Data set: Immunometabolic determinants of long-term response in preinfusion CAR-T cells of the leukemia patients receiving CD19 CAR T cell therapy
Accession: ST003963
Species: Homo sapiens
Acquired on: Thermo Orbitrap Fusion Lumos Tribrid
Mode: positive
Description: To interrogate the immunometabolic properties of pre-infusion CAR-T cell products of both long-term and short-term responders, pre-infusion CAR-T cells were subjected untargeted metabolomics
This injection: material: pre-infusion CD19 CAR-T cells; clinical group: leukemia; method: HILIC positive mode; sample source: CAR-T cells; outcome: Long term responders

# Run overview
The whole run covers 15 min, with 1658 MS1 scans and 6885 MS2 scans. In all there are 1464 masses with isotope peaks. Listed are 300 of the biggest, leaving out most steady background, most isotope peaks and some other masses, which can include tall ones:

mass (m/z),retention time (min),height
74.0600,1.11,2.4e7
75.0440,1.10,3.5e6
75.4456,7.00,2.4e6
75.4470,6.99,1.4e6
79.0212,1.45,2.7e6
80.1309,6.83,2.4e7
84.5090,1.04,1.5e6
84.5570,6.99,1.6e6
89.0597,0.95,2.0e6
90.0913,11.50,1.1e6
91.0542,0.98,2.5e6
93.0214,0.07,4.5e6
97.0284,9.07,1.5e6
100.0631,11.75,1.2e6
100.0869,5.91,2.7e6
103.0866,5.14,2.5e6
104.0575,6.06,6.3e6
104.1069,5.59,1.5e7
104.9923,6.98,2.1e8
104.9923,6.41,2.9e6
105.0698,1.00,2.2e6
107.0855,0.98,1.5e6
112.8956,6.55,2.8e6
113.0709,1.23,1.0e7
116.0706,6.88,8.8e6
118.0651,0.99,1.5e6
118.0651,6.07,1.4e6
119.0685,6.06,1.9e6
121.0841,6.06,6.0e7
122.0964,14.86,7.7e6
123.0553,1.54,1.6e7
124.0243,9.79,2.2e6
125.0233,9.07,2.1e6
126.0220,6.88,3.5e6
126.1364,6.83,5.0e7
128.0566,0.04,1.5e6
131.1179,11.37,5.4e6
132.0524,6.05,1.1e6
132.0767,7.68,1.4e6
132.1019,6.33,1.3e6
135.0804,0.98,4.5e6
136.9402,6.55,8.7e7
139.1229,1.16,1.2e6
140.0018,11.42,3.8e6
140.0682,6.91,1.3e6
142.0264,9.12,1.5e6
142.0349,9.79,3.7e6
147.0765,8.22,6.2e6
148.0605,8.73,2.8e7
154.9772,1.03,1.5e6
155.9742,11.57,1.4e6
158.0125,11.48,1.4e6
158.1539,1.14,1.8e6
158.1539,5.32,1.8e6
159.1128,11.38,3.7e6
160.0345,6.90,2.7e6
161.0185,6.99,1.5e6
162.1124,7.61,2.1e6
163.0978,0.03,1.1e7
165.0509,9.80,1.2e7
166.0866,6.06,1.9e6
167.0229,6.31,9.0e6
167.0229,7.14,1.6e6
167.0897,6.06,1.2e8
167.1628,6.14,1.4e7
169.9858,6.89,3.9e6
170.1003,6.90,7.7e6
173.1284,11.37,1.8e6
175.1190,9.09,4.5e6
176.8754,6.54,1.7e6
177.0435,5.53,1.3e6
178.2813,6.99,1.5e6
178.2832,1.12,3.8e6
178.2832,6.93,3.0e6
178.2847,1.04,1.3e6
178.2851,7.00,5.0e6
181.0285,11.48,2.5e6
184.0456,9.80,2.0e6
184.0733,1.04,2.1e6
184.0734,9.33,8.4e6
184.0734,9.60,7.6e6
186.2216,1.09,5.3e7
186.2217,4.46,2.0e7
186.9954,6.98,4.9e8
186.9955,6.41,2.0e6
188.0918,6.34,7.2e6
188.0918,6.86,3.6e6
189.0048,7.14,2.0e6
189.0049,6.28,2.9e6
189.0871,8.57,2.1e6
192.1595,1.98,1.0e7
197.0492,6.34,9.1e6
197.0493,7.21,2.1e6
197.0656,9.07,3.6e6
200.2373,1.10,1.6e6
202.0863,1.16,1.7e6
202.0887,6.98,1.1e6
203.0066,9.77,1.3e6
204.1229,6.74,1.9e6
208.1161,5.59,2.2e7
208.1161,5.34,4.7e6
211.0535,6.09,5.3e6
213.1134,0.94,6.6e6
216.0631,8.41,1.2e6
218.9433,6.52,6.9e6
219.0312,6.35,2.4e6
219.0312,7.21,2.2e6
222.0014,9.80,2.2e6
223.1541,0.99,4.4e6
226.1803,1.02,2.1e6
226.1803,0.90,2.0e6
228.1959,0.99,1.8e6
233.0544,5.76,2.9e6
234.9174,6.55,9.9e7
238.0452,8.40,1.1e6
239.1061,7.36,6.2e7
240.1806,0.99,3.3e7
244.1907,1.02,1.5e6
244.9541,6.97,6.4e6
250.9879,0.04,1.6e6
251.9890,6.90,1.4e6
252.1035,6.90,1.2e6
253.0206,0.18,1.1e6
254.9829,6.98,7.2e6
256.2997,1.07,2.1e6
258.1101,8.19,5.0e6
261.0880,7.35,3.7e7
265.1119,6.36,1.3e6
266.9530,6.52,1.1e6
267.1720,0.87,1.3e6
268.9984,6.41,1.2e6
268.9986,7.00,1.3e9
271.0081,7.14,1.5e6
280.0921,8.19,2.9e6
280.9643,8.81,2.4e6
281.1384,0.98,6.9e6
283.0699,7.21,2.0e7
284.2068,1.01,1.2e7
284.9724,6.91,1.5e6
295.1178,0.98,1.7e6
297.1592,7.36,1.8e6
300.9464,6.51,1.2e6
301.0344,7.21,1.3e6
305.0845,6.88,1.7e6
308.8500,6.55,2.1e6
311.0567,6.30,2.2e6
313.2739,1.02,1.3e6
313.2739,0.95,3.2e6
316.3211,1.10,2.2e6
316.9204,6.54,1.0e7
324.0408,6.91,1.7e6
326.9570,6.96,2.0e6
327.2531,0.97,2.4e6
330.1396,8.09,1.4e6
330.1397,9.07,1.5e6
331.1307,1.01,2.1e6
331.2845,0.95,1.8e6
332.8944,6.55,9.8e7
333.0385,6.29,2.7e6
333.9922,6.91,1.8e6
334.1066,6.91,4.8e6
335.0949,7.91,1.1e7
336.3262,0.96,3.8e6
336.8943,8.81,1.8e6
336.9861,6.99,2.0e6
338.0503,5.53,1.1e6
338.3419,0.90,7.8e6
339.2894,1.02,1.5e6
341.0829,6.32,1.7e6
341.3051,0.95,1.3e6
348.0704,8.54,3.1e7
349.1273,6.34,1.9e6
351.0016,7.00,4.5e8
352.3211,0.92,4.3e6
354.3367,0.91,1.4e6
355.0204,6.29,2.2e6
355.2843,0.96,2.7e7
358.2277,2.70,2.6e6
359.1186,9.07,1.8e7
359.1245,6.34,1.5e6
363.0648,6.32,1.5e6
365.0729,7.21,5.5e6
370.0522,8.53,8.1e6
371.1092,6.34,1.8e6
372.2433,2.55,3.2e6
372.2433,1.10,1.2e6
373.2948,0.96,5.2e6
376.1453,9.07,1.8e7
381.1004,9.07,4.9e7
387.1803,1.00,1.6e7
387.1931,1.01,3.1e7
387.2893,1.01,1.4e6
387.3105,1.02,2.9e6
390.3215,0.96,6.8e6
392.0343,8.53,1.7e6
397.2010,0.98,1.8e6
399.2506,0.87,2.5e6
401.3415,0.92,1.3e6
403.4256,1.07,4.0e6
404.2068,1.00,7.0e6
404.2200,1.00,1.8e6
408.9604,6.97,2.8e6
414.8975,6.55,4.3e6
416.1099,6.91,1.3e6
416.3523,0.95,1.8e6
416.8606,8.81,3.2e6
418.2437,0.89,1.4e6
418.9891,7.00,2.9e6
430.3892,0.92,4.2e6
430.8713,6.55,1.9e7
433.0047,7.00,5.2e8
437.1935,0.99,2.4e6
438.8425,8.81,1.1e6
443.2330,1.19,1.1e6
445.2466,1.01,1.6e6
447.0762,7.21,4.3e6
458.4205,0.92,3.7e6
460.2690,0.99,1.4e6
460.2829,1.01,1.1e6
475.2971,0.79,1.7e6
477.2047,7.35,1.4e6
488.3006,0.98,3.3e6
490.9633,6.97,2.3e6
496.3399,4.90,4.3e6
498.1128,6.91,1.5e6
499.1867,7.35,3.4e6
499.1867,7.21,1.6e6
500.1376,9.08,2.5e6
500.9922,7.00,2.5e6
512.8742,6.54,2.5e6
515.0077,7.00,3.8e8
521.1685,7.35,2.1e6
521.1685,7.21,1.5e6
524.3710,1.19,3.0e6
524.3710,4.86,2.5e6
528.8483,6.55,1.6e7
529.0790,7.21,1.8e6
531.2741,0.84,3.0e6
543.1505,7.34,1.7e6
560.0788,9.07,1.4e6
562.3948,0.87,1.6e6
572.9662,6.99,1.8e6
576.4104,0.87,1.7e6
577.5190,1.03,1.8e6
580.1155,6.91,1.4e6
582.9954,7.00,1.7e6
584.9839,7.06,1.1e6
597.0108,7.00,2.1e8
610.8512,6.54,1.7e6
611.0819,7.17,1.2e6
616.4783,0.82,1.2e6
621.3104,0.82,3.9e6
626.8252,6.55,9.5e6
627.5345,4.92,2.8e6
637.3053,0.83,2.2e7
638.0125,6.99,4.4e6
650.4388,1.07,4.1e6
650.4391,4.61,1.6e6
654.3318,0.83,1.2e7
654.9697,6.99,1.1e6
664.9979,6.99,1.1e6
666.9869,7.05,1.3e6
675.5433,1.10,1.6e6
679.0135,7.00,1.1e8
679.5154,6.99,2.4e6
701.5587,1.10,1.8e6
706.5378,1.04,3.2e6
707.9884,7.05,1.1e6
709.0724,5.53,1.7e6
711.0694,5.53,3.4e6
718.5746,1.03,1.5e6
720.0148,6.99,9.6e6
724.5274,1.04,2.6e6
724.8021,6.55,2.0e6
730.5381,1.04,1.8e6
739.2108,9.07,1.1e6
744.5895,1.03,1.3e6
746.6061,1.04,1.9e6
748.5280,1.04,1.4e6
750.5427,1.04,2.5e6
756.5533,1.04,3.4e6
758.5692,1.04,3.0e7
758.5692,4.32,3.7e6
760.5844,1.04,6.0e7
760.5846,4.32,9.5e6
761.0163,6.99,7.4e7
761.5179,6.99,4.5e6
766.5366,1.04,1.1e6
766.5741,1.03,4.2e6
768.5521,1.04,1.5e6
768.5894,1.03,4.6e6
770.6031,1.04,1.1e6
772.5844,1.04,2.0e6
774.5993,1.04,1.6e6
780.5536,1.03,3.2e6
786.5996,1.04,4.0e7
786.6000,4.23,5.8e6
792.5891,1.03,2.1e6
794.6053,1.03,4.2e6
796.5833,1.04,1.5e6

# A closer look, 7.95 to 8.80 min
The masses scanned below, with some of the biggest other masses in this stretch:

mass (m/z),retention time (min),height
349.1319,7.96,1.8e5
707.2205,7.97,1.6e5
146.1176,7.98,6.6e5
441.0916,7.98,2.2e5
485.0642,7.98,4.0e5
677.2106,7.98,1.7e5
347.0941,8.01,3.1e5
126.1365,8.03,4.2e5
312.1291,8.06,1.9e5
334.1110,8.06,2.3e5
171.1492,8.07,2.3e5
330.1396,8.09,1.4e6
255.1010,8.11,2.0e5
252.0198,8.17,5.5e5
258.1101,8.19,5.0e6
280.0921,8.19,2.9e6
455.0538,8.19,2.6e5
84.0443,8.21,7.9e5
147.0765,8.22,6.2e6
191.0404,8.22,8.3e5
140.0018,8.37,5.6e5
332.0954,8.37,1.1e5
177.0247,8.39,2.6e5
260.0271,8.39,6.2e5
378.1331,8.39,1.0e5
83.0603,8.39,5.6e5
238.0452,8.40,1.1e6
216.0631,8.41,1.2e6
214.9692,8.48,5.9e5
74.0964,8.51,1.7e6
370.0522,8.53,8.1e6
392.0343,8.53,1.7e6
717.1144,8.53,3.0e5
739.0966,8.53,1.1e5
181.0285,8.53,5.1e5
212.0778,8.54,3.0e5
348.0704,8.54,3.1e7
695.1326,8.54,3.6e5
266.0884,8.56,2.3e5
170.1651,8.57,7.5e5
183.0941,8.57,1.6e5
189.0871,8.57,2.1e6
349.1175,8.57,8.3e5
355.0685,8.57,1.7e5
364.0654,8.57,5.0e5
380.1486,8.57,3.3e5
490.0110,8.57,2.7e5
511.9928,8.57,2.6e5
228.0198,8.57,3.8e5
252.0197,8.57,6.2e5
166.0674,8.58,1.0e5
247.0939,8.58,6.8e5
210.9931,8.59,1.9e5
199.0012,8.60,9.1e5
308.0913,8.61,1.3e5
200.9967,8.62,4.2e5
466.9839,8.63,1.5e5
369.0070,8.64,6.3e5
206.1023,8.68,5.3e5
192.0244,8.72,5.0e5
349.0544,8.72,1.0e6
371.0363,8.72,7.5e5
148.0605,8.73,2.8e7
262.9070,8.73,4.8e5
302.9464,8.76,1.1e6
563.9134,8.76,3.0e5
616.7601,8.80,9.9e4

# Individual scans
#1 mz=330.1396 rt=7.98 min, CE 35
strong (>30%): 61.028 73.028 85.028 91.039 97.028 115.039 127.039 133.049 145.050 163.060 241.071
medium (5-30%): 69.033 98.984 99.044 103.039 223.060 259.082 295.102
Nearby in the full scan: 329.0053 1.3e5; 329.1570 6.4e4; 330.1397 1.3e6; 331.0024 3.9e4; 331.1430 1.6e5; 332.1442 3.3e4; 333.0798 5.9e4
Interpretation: Likely formula C11H20O10 ([M+NH4]+, ion C11H24NO10+). Likely class: Organooxygen compounds.
Peak assignments:
295.102 C11H19O9+ loss of H2O + NH3
259.082 C11H15O7+
241.071 C11H13O6+
163.060 C6H11O5+
145.050 C6H9O4+
133.049 C5H9O4+
127.039 C6H7O3+
115.039 C5H7O3+
103.039 C4H7O3+
99.044 C5H7O2+
97.028 C5H5O2+
91.039 C3H7O3+
85.028 C4H5O2+
73.028 C3H5O2+
69.033 C4H5O+
61.028 C2H5O2+
Possible structures for C11H20O10 [M+NH4]+ (probability):
14% Vicianose, OC1COC(OCC2OC(O)C(O)C(O)C2O)C(O)C1O
7% Glcp-(1<->1)-Xylp, OCC1OC(OC2OCC(O)C(O)C2O)C(O)C(O)C1O
7% Galactose-beta-1,4-xylose, OCC1OC(OC2COC(O)C(O)C2O)C(O)C(O)C1O
4% sambubiose, OCC1OC(O)C(OC2OCC(O)C(O)C2O)C(O)C1O
4% beta-Gal-(1->3)-Ara, OCC1OC(OC2C(O)COC(O)C2O)C(O)C(O)C1O
64% other

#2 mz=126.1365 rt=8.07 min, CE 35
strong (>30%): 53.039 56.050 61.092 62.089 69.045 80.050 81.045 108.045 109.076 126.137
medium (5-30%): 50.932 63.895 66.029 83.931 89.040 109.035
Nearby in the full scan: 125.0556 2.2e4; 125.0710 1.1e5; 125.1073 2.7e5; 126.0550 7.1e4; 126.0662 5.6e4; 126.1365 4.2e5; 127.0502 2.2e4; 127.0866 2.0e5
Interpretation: Unknown.

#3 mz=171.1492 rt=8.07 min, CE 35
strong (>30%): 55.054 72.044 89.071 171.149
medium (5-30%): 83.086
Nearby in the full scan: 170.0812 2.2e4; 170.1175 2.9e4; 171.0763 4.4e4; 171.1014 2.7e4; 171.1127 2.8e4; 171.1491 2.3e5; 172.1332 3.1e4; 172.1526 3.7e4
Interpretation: Likely formula C9H18N2O ([M+H]+, ion C9H19N2O+).
Peak assignments:
171.149 precursor
89.071 C3H9N2O+ loss of C6H10
83.086 C6H11+ loss of C3H8N2O
72.044 C3H6NO+ loss of C6H13N
55.054 C4H7+
Possible structures for C9H18N2O [M+H]+ (probability):
14% 3-Cyclohexyl-1,1-dimethylurea, CN(C)C(=O)NC1CCCCC1
86% other

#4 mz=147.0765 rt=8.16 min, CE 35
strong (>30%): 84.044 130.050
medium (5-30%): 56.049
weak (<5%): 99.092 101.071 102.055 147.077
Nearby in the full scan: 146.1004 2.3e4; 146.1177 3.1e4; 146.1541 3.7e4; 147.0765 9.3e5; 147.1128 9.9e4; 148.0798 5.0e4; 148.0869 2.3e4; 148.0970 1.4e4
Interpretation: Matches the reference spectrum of Glutamine. Formula C5H10N2O3, ion [M+H]+, structure OC(=N)CCC(N)C(=O)O. Class: Carboxylic acids and derivatives.
Peak assignments:
147.077 precursor
130.050 C5H8NO3+ loss of NH3
102.055 C4H8NO2+ loss of CH3NO
101.071 C4H9N2O+ loss of CH2O2
84.044 C4H6NO+ loss of CH5NO2
56.049 C3H6N+ loss of C2H5NO3

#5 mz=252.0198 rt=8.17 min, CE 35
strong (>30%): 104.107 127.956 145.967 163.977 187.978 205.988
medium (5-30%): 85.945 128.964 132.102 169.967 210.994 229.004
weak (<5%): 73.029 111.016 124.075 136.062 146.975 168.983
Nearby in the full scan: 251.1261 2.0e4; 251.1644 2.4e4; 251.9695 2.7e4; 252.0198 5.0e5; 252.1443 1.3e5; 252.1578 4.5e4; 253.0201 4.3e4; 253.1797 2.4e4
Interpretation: Reads as inorganic or metal-containing ion.

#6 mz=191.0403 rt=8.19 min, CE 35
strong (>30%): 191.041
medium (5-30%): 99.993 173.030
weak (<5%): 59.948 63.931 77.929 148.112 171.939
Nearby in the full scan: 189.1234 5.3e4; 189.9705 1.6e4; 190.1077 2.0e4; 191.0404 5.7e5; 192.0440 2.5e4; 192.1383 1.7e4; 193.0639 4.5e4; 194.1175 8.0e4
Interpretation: Elutes with scan 4, and the two masses fit one molecule, C5H10N2O3, as [M+H]+ there and [M+2Na-H]+ here. From this scan alone: Precursor loses H2O to 173.030.

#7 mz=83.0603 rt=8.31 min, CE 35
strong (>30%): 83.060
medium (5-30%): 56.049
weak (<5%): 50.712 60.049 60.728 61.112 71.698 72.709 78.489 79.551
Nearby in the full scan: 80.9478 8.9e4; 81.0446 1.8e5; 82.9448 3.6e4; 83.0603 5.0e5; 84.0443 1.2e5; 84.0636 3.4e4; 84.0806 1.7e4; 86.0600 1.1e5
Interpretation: The ion is C4H7N2+. A better scan would help confirm this.

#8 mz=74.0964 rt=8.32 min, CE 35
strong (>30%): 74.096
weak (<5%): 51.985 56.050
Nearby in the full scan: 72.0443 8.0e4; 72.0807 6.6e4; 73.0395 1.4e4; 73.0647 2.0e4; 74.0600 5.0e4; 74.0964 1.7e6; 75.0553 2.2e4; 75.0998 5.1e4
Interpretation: Ion formula probably C4H12N+. A better scan would help confirm this.

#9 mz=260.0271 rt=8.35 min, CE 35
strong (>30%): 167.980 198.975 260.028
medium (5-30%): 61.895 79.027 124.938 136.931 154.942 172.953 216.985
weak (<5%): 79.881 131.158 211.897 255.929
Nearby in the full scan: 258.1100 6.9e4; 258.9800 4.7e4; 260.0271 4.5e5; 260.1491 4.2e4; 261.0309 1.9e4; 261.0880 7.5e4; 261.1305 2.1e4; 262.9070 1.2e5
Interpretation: Reads as inorganic or metal-containing ion.

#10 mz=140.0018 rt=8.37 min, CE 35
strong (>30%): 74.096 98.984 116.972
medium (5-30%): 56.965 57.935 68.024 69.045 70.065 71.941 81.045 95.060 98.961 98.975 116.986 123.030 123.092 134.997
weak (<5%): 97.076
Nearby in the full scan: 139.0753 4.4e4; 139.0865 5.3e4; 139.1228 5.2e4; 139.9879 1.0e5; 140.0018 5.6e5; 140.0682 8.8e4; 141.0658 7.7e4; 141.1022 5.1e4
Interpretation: Reads as inorganic or metal-containing ion.

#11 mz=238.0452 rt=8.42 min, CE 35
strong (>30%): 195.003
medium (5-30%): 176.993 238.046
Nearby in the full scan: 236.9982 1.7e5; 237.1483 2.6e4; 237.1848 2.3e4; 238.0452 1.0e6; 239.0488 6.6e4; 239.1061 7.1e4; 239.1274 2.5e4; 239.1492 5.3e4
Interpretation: Tentatively glycerol-3-phosphoethanolamine, NCCOP(=O)(O)OCC(O)CO (C5H14NO6P, [M+Na]+). Likely class: Glycerophospholipids.
Peak assignments:
238.046 precursor
195.003 C3H9NaO6P+ loss of C2H5N
176.993 C3H7NaO5P+ loss of C2H7NO
Possible structures for C5H14NO6P [M+Na]+ (probability):
61% glycerol-3-phosphoethanolamine, NCCOP(=O)(O)OCC(O)CO
39% other

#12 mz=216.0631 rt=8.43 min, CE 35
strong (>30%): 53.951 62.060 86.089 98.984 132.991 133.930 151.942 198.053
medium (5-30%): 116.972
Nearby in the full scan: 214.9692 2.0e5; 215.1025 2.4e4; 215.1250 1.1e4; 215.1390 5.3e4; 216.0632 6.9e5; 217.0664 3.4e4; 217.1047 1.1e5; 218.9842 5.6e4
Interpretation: Appears at about the same time as scan 11, and together they fit one molecule, C5H14NO6P, as [M+Na]+ there and [M+H]+ here. [M+H]+ of C5H14NO6P, probably glycerol-3-phosphoethanolamine, NCCOP(=O)(O)OCC(O)CO.

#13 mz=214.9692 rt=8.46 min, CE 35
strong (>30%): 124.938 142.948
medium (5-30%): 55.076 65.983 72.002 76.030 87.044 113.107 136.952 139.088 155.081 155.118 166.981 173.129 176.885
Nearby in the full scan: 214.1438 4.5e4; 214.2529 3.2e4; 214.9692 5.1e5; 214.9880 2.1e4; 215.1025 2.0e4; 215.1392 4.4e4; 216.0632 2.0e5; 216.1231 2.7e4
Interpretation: Reads as inorganic or metal-containing ion.

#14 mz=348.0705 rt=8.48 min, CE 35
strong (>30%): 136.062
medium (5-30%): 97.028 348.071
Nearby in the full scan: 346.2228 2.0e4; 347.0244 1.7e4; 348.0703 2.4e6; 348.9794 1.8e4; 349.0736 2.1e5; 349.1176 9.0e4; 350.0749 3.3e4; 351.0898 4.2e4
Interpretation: Tentatively adenosine 5'-monophosphate, Nc1ncnc2c1ncn2C1OC(COP(=O)(O)O)C(O)C1O or a related isomer (C10H14N5O7P, [M+H]+). A better scan would help confirm this.
Peak assignments:
348.071 precursor
136.062 C5H6N5+
97.028 C5H5O2+
Possible structures (probability):
37% adenosine 5'-monophosphate, Nc1ncnc2c1ncn2C1OC(COP(=O)(O)O)C(O)C1O as [M+H]+
10% 2'-Adenylic acid, Nc1ncnc2c1ncn2C1OC(CO)C(O)C1OP(=O)(O)O as [M+H]+
4% 3'-AMP, Nc1ncnc2c1ncn2C1OC(CO)C(OP(=O)(O)O)C1O as [M+H]+
3% Nc1ncnc2c1ncn2C1OC(CO)C(O[P+](O)(O)O)C1O as [M]+
3% Alpha-adenosine monophosphate, Nc1ncnc2ncn(C3OC(COP(=O)(O)O)C(O)C3O)c12 as [M+H]+
43% other

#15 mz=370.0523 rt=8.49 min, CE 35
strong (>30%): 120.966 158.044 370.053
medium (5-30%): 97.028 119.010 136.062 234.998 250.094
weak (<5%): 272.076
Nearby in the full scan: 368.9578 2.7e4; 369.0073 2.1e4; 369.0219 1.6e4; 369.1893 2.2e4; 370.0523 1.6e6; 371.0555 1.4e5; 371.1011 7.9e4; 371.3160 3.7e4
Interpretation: Appears at about the same time as scan 14, and together they fit one molecule, C10H14N5O7P, as [M+H]+ there and [M+Na]+ here. [M+Na]+ of adenosine 5'-monophosphate (C10H14N5O7P); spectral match. Nc1ncnc2c1ncn2C1OC(COP(=O)(O)O)C(O)C1O.
Peak assignments:
370.053 precursor
158.044 C5H5N5Na+
136.062 C5H6N5+ protonated adenine
119.010 C5H4NaO2+
97.028 C5H5O2+

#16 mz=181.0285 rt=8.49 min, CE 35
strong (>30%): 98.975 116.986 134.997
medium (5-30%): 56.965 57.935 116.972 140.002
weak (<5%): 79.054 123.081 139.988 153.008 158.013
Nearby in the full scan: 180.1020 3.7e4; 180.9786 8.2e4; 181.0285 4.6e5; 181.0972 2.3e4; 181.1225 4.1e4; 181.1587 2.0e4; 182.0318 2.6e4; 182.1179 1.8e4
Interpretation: Reads as inorganic or metal-containing ion.

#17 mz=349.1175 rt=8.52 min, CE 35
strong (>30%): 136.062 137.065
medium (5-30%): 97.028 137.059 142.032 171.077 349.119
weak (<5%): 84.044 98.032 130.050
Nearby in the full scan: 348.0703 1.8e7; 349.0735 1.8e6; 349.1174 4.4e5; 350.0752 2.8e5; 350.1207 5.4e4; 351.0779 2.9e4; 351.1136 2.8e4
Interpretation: By mass alone: 171.077 C7H11N2O3+, 136.062 C5H6N5+, 97.028 C5H5O2+. The spectrum may be mixed.

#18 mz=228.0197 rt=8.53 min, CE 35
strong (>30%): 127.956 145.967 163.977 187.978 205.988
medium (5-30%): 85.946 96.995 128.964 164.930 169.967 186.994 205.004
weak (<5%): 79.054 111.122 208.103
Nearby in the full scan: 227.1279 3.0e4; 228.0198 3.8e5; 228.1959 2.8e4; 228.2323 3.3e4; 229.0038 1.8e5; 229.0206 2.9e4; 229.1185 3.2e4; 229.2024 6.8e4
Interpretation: Reads as inorganic or metal-containing ion.

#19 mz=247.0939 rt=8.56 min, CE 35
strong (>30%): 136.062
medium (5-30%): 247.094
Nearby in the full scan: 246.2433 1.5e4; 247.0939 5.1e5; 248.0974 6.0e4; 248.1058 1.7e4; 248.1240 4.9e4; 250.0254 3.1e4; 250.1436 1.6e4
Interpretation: The ion is C10H11N6O2+. A better scan would help confirm this.
Peak assignments:
247.094 precursor
136.062 C5H6N5+
Possible structures for C10H10N6O2 [M+H]+ (probability):
8% Nc1ncnc2c1ncn2C1CCC(=O)NC1=O (in silico)
4% O=C1CCC(C(=O)Nc2ncnc3nc[nH]c23)N1 (in silico)
88% other

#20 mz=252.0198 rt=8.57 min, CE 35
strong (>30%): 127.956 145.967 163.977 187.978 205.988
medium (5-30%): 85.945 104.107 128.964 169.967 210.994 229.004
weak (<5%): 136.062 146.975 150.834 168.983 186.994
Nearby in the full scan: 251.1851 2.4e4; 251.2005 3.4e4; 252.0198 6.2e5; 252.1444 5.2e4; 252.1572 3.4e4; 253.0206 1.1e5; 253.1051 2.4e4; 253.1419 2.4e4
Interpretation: Reads as inorganic or metal-containing ion.

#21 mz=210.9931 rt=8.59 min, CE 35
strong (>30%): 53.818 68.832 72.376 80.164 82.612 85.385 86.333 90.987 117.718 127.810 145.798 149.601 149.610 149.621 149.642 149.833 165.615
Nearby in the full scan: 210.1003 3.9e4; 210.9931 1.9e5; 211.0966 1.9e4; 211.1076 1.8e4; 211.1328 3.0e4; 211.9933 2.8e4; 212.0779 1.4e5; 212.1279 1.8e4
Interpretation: Reads as inorganic or metal-containing ion. A better scan would help confirm this.

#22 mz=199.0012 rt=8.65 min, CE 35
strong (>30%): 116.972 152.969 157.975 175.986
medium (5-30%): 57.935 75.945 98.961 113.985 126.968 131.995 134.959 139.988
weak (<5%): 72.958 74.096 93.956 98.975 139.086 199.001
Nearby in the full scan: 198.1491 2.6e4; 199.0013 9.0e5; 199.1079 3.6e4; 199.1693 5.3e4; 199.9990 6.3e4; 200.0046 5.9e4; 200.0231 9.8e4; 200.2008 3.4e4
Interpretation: Reads as inorganic or metal-containing ion.

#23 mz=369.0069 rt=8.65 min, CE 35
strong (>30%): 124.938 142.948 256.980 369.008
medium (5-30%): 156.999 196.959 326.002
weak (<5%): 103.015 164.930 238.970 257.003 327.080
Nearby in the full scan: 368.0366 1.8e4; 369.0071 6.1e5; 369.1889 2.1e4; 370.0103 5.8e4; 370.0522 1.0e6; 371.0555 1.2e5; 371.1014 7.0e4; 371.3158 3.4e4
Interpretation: Reads as inorganic or metal-containing ion.

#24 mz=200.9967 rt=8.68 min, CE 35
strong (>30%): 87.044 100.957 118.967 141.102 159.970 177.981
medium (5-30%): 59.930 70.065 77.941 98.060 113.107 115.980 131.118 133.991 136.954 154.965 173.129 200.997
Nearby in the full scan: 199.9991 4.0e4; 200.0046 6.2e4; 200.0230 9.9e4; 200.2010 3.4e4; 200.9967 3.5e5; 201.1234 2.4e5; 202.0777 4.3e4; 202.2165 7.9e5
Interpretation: Reads as inorganic or metal-containing ion.

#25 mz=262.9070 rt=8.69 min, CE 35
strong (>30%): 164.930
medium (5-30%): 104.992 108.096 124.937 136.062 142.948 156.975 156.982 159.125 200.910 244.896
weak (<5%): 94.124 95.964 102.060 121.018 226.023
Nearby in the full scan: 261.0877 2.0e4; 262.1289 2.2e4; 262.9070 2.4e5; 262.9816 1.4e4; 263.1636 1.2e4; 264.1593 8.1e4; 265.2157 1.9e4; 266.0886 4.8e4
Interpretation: Reads as inorganic or metal-containing ion.

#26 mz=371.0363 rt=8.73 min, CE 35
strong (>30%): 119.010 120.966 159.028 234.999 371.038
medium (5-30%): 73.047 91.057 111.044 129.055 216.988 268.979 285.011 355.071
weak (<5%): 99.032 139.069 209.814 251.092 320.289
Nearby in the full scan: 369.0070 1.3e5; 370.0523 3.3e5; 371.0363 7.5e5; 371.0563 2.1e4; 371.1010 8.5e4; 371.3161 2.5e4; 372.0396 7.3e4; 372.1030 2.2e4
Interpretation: The ion is C10H13N4NaO8P+.

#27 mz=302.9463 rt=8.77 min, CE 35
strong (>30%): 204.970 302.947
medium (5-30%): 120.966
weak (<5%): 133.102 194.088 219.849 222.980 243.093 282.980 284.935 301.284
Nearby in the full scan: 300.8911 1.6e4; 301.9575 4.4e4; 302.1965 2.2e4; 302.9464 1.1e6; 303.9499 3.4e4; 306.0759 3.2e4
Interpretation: Reads as inorganic or metal-containing ion. A better scan would help confirm this.

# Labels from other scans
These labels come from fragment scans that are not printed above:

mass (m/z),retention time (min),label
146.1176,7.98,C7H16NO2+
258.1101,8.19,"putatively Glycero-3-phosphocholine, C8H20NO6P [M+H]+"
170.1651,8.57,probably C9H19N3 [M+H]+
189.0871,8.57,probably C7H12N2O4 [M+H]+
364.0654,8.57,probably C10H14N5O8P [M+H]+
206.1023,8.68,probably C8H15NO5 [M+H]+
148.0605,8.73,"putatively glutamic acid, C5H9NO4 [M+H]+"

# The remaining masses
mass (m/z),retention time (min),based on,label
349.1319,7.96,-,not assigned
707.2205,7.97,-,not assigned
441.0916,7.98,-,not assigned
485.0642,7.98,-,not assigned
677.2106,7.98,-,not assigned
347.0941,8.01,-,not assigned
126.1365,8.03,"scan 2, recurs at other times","not assigned (perhaps background, or a peak's tail)"
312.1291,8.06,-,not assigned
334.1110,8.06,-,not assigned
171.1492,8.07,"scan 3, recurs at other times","probably C9H18N2O [M+H]+ (perhaps background, or a peak's tail)"
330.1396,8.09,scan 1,probably C11H20O10 [M+NH4]+
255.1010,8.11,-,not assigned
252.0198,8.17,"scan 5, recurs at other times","probably an inorganic or metal-containing ion (perhaps background, or a peak's tail)"
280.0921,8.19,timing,probably [M+Na]+ of the molecule that gives 258.1101 (putatively Glycero-3-phosphocholine)
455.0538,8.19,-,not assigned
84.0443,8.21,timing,probably an in-source fragment of the molecule that gives 147.0765 (putatively Glutamine)
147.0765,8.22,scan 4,"putatively Glutamine, C5H10N2O3 [M+H]+"
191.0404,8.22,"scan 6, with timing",probably [M+2Na-H]+ of the molecule that gives 147.0765 (putatively Glutamine)
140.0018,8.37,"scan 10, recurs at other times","probably an inorganic or metal-containing ion (perhaps background, or a peak's tail)"
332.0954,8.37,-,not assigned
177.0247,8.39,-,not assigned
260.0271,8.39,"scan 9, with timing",probably [M+2Na-H]+ of the molecule that gives 216.0631 (likely glycerol-3-phosphoethanolamine)
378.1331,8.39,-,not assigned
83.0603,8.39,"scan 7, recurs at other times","probably C4H7N2+ (perhaps background, or a peak's tail)"
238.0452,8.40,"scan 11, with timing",probably [M+Na]+ of the molecule that gives 216.0631 (likely glycerol-3-phosphoethanolamine)
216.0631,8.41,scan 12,"likely glycerol-3-phosphoethanolamine, C5H14NO6P [M+H]+"
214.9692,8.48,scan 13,probably an inorganic or metal-containing ion
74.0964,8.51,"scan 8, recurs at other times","tentatively C4H12N+ (perhaps background, or a peak's tail)"
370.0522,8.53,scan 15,"putatively adenosine 5'-monophosphate, C10H14N5O7P [M+Na]+"
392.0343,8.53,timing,probably [M+2Na-H]+ of the molecule that gives 370.0522 (putatively adenosine 5'-monophosphate)
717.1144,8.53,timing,probably [2M+Na]+ of the molecule that gives 370.0522 (putatively adenosine 5'-monophosphate)
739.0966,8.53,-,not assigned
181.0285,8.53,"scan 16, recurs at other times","probably an inorganic or metal-containing ion (perhaps background, or a peak's tail)"
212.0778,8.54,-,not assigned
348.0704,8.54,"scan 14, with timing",probably [M+H]+ of the molecule that gives 370.0522 (putatively adenosine 5'-monophosphate)
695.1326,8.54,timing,probably [2M+H]+ of the molecule that gives 370.0522 (putatively adenosine 5'-monophosphate)
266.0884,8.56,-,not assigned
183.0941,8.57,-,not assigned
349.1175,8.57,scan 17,not assigned
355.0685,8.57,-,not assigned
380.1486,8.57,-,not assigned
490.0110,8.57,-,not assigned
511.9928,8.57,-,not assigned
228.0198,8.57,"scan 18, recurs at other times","probably an inorganic or metal-containing ion (perhaps background, or a peak's tail)"
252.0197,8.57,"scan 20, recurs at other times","probably an inorganic or metal-containing ion (perhaps background, or a peak's tail)"
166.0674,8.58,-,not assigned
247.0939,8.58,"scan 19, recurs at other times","probably C10H11N6O2+ (perhaps background, or a peak's tail)"
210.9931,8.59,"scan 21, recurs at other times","probably an inorganic or metal-containing ion (perhaps background, or a peak's tail)"
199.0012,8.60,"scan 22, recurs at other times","probably an inorganic or metal-containing ion (perhaps background, or a peak's tail)"
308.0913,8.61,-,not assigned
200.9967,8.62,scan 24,probably an inorganic or metal-containing ion
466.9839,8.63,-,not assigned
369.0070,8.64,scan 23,probably an inorganic or metal-containing ion
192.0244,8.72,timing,probably [M+2Na-H]+ of the molecule that gives 148.0605 (putatively glutamic acid)
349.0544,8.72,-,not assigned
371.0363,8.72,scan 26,probably C10H13N4NaO8P+
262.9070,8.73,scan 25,probably an inorganic or metal-containing ion
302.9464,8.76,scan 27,probably an inorganic or metal-containing ion
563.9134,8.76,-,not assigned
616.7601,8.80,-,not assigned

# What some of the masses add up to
- At 8.19 min, 2 masses probably come from one molecule, putatively Glycero-3-phosphocholine (C8H20NO6P): 258.1101 [M+H]+ and 280.0921 [M+Na]+.
- At 8.22 min, 3 masses probably come from one molecule, putatively Glutamine (C5H10N2O3): 147.0765 [M+H]+, 191.0404 [M+2Na-H]+ and 84.0443 fragment.
- At 8.41 min, 3 masses probably come from one molecule, likely glycerol-3-phosphoethanolamine (C5H14NO6P): 216.0631 [M+H]+, 238.0452 [M+Na]+ and 260.0271 [M+2Na-H]+.
- At 8.53 min, 5 masses probably come from one molecule, putatively adenosine 5'-monophosphate (C10H14N5O7P): 370.0522 [M+Na]+, 348.0704 [M+H]+, 392.0343 [M+2Na-H]+, 695.1326 [2M+H]+ and 717.1144 [2M+Na]+.
- At 8.73 min, 2 masses probably come from one molecule, putatively glutamic acid (C5H9NO4): 148.0605 [M+H]+ and 192.0244 [M+2Na-H]+.